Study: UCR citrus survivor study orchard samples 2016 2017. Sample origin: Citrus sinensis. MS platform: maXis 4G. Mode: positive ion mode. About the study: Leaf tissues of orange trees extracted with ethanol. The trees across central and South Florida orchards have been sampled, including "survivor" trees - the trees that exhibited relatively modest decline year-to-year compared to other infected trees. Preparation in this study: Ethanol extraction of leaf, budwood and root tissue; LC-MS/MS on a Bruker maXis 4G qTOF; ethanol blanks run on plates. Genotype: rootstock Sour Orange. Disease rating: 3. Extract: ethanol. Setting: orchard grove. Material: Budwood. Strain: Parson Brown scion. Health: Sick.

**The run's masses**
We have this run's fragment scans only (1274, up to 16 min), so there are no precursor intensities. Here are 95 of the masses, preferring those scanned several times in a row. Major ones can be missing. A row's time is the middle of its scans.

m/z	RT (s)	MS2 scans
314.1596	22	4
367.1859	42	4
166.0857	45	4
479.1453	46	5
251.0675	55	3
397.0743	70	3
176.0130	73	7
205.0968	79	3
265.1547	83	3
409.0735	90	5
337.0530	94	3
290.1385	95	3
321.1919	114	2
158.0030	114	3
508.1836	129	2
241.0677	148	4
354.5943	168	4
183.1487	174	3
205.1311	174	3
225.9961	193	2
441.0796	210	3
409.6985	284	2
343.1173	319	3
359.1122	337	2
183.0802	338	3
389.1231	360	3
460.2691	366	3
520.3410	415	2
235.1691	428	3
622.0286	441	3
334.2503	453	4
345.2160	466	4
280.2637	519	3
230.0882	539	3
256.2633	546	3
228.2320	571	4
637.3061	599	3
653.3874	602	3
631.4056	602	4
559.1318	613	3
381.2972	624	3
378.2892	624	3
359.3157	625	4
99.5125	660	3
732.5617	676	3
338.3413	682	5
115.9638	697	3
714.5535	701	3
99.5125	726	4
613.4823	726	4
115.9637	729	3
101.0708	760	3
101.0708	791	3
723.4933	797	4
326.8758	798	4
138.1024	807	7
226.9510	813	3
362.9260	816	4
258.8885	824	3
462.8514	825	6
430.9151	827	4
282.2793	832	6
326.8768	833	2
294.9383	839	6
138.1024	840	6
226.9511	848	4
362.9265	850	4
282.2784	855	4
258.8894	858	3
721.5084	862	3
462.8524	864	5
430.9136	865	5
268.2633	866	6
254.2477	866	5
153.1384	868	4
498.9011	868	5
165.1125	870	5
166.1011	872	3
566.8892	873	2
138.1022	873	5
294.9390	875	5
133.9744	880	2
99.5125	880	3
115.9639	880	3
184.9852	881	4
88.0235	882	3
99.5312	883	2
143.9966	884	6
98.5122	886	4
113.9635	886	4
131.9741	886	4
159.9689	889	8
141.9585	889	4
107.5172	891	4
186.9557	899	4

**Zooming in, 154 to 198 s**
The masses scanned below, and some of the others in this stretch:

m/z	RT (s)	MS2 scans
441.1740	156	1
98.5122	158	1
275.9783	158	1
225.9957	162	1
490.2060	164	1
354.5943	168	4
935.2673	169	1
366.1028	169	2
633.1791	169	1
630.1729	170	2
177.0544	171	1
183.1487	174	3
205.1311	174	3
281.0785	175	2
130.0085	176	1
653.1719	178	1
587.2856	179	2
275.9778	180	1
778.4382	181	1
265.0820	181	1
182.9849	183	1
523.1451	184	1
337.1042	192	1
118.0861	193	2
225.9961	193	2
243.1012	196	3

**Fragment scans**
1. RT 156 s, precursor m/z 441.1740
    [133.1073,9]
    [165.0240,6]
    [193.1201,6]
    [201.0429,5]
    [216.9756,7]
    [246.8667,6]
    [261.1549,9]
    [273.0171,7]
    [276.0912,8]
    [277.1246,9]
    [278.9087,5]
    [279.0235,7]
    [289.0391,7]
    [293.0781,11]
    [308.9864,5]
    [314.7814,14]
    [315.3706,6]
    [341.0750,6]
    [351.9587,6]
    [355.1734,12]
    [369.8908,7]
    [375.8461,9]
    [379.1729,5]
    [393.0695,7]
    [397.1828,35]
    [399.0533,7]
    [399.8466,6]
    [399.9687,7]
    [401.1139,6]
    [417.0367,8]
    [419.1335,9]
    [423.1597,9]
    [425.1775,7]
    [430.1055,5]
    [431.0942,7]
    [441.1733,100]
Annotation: Tentative composition C19H30NaO10+. A better scan would help confirm this.

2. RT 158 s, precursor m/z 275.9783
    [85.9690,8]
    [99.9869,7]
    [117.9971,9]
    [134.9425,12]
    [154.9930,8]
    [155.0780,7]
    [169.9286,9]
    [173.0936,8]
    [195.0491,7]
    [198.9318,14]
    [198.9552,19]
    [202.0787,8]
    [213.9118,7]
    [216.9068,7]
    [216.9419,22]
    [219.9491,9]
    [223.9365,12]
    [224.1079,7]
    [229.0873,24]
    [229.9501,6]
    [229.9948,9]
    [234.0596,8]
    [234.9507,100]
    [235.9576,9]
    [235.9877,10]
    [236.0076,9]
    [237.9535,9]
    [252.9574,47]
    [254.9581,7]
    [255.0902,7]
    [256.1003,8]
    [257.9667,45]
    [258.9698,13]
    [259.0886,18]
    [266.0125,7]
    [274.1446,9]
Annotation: Reads as inorganic or metal-containing ion. A better scan would help confirm this. (p = 0.78)

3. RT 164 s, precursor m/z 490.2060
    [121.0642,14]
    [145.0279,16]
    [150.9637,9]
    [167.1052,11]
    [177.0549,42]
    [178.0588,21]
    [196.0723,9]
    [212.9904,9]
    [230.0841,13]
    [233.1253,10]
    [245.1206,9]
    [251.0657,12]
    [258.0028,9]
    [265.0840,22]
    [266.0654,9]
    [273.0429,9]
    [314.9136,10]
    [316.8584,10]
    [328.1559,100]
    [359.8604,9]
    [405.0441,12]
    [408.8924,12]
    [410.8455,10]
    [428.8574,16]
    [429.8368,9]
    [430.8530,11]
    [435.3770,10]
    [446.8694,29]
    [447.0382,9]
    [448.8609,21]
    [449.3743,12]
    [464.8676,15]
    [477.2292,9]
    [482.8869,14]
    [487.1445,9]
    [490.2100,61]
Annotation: The ion is C25H32NO9+. A better scan would help confirm this.

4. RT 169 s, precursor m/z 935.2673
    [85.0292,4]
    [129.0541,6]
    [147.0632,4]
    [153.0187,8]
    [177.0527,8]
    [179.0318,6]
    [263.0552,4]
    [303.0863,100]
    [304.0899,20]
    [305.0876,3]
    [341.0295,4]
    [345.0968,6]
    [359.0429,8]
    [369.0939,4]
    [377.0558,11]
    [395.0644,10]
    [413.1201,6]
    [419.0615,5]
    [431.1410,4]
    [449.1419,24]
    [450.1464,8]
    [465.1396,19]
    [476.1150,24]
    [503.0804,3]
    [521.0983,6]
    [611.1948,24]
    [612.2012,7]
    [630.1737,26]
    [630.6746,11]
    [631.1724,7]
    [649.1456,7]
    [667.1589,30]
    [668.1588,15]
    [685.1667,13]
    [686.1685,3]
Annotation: Likely formula C39H50O26 ([M+H]+, ion C39H51O26+). (p = 0.75).
Annotated peaks:
- 85.0292 C4H5O2+
- 129.0541 C6H9O3+
- 153.0187 C7H5O4+
- 303.0863 C16H15O6+
- 345.0968 C18H17O7+
- 359.0429 C10H15O14+
- 395.0644 C10H19O16+
- 419.0615 C19H15O11+
- 449.1419 C22H25O10+
- 465.1396 C22H25O11+
- 521.0983 C16H25O19+
- 611.1948 C28H35O15+
- 631.1724 C23H35O20+
- 649.1456 C22H33O22+
- 667.1589 C22H35O23+
- 685.1667 C22H37O24+

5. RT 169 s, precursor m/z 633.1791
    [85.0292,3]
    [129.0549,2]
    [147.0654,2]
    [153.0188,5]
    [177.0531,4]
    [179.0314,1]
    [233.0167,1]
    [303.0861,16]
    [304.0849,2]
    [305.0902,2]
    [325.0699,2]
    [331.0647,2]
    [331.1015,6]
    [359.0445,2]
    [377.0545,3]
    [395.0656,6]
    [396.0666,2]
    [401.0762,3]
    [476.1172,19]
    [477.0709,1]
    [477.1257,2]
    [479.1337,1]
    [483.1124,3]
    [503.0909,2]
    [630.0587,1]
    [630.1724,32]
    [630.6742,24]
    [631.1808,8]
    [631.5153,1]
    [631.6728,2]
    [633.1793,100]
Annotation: The ion is C28H34NaO15+.

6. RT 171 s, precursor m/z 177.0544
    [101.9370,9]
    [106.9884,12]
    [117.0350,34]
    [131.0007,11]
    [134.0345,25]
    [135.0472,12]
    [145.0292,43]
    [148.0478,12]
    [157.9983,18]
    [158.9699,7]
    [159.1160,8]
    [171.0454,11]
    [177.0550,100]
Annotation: Tentative composition C10H9O3+. Possibly formed in the source.

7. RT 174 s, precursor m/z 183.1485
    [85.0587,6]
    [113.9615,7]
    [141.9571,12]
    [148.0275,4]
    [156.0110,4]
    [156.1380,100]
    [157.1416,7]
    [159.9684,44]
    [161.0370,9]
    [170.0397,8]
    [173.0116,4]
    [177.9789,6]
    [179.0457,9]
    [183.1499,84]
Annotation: Likely formula C10H18N2O ([M+H]+, ion C10H19N2O+). (p = 0.72).
Annotated peaks:
- 156.1380 C9H18NO+ (HCN lost)
- 183.1499 C10H19N2O+ precursor

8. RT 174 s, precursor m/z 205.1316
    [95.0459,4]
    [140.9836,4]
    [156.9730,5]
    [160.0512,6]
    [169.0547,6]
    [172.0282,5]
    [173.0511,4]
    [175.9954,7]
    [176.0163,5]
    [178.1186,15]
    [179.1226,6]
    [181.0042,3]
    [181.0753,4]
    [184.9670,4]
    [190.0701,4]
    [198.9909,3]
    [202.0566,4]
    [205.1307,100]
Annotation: Elutes with scan 7, and together they fit one molecule, C10H18N2O, as [M+H]+ there and [M+Na]+ here. The ion is then C10H18N2NaO+.

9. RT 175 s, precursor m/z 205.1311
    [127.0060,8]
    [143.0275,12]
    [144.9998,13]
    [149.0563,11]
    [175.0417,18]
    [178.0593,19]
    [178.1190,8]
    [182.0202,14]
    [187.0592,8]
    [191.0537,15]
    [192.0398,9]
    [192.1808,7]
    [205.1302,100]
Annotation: Comes out with scan 7, and together they fit one molecule, C10H18N2O, as [M+H]+ there and [M+Na]+ here. That would make the ion C10H18N2NaO+.

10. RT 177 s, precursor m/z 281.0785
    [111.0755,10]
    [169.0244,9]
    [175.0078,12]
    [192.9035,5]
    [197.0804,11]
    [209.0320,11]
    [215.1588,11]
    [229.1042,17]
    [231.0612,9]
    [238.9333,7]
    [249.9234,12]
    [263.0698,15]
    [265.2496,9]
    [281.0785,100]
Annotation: The ion is C15H14NaO4+. Another ion of the same compound would help confirm this.

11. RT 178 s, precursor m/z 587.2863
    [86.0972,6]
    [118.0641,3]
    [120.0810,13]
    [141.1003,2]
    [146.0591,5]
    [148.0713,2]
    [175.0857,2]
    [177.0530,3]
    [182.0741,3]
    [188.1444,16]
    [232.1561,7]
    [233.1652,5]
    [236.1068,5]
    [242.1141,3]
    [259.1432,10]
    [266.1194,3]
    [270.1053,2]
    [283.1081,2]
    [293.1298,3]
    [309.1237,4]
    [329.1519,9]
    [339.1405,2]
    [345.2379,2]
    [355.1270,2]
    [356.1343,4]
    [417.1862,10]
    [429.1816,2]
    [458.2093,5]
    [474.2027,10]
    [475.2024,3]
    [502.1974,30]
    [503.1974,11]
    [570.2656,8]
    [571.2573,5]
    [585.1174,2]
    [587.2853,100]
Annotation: Likely formula C33H38N4O6 ([M+H]+, ion C33H39N4O6+). A better scan would help confirm this. (p = 0.72).
Annotated peaks:
- 86.0972 C5H12N+
- 118.0641 C8H8N+
- 120.0810 C8H10N+
- 146.0591 C9H8NO+
- 148.0713 C4H10N3O3+
- 175.0857 C10H11N2O+
- 188.1444 C13H18N+
- 233.1652 C14H21N2O+
- 236.1068 C16H14NO+
- 242.1141 C10H16N3O4+
- 259.1432 C15H19N2O2+
- 266.1194 C17H16NO2+
- 283.1081 C16H15N2O3+
- 309.1237 C18H17N2O3+
- 339.1405 C24H19O2+
- 355.1270 C19H19N2O5+
- 417.1862 C30H25O2+
- 475.2024 C31H27N2O3+
- 502.1974 C28H28N3O6+ (C5H11N lost)
- 571.2573 C32H35N4O6+ (CH4 lost)
- 587.2853 C33H39N4O6+ precursor

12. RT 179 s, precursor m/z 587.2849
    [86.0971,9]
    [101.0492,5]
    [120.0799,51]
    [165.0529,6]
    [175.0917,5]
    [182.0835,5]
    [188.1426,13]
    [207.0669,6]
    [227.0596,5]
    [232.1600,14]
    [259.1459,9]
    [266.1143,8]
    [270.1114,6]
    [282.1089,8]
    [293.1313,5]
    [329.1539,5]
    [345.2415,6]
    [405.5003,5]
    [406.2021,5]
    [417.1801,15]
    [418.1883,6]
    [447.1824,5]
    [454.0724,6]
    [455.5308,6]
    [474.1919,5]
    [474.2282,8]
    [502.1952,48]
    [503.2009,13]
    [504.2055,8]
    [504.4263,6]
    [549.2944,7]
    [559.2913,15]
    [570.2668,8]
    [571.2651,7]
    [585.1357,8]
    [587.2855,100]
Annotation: Tentative composition C33H39N4O6+. (p = 0.57).
Annotated peaks:
- 86.0971 C5H12N+
- 120.0799 C8H10N+
- 188.1426 C13H18N+
- 207.0669 C12H7N4+
- 266.1143 C12H16N3O4+
- 270.1114 C16H16NO3+
- 282.1089 C12H16N3O5+
- 293.1313 C23H17+
- 329.1539 C23H21O2+
- 345.2415 C22H33O3+
- 406.2021 C25H28NO4+
- 417.1801 C25H25N2O4+
- 474.1919 C28H28NO6+
- 474.2282 C29H32NO5+
- 502.1952 C28H28N3O6+ (C5H11N lost)
- 559.2913 C32H39N4O5+ (CO lost)
- 587.2855 C33H39N4O6+ precursor

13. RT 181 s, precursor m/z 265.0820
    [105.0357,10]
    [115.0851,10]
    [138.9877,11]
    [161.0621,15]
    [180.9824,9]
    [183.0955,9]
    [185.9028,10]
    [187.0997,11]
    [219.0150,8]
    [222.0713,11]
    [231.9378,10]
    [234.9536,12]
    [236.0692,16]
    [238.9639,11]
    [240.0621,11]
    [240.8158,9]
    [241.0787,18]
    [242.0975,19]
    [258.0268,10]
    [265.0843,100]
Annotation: Tentative composition C15H14NaO3+. Another ion of the same compound would help confirm this. Some main peaks are unassigned, so the spectrum may be mixed.

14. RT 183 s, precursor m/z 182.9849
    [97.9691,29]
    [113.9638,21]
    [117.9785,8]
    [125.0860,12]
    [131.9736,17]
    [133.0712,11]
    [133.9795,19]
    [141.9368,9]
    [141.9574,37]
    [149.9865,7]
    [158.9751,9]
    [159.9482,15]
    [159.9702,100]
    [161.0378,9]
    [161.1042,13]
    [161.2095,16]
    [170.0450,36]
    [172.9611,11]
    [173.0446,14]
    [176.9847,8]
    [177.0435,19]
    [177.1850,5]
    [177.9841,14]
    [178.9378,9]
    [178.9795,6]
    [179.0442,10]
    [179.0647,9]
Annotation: Reads as inorganic or metal-containing ion. A better scan would help confirm this. (p = 0.78)

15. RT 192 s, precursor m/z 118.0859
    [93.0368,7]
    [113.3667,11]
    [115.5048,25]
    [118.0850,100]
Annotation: Tentative composition C5H12NO2+. A better scan would help confirm this.

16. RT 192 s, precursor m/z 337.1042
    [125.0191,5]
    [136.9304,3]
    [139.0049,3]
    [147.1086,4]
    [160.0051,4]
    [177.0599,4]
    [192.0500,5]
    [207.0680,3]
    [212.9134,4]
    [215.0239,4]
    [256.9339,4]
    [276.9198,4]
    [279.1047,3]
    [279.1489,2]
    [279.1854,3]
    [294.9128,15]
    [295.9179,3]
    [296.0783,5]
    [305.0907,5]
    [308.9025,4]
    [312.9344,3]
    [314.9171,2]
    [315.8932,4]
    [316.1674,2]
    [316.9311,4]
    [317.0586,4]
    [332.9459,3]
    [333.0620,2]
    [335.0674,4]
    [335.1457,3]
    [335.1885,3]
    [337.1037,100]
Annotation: Tentative composition C20H17O5+. A better scan would help confirm this.

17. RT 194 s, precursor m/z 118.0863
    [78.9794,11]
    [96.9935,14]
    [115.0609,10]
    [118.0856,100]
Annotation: Tentative composition C5H12NO2+. A better scan would help confirm this.

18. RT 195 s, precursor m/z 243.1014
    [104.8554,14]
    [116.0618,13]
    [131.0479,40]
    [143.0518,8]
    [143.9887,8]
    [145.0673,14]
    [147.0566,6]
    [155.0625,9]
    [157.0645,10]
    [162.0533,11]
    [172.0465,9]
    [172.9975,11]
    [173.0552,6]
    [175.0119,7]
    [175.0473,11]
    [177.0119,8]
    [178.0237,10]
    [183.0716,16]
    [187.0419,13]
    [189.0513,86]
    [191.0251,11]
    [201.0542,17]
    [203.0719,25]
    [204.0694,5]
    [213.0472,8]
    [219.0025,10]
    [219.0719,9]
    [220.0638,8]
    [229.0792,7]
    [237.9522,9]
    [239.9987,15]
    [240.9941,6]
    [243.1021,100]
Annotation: The ion is C15H15O3+.

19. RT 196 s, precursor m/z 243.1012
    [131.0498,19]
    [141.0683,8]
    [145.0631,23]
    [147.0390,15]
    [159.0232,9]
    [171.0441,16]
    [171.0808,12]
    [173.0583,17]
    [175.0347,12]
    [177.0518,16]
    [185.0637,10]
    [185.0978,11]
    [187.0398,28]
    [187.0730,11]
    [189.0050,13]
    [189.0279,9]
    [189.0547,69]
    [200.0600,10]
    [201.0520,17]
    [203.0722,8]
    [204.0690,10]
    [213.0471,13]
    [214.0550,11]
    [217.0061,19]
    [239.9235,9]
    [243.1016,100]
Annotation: The ion is C15H15O3+. (p = 0.99). Likely class: Coumarins and derivatives.
Annotated peaks:
- 131.0498 C9H7O+
- 141.0683 C11H9+
- 145.0631 C10H9O+ (C5H6O2 lost)
- 171.0441 C11H7O2+ (C4H8O lost)
- 171.0808 C12H11O+ (C3H4O2 lost)
- 173.0583 C11H9O2+ (C4H6O lost)
- 187.0398 C11H7O3+ (C4H8 lost)
- 189.0547 C11H9O3+ (C4H6 lost)
- 243.1016 C15H15O3+ precursor
Chance of each structure:
- Auraptenol, C=C(C)C(O)Cc1c(OC)ccc2ccc(=O)oc12 as [M+H-H2O]+ 0.21
- 7-methoxy-8-[(1Z,3E)-penta-1,3-dienyl]chromen-2-one, CC=CC=Cc1c(OC)ccc2ccc(=O)oc12 as [M+H]+ 0.03
- not listed 0.76

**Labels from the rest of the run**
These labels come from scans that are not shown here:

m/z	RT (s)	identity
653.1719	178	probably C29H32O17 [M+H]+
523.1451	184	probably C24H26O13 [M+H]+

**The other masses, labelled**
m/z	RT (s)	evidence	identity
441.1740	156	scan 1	tentatively C19H30NaO10+
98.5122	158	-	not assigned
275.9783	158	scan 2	probably an inorganic or metal-containing ion
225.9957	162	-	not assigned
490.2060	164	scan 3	probably C25H32NO9+
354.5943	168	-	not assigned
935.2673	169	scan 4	probably C39H50O26 [M+H]+
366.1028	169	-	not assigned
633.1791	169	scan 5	probably C28H34NaO15+
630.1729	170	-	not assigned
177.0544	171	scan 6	tentatively C10H9O3+
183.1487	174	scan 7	probably C10H18N2O [M+H]+
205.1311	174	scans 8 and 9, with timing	probably [M+Na]+ of the molecule that gives 183.1487 (C10H18N2O)
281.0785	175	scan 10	probably C15H14NaO4+
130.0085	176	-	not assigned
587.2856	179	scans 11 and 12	probably C33H38N4O6 [M+H]+
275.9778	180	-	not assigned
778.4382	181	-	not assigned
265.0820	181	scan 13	tentatively C15H14NaO3+ (the spectrum may be mixed)
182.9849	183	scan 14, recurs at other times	probably an inorganic or metal-containing ion (perhaps background, or a peak's tail)
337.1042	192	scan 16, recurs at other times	tentatively C20H17O5+ (perhaps background, or a peak's tail)
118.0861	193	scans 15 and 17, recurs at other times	tentatively C5H12NO2+ (perhaps background, or a peak's tail)
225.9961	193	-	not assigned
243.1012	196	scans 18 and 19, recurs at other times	probably C15H15O3+ (perhaps background, or a peak's tail)

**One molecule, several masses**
- At 174 s, 2 masses probably come from one molecule, C10H18N2O: 183.1487 [M+H]+ and 205.1311 [M+Na]+.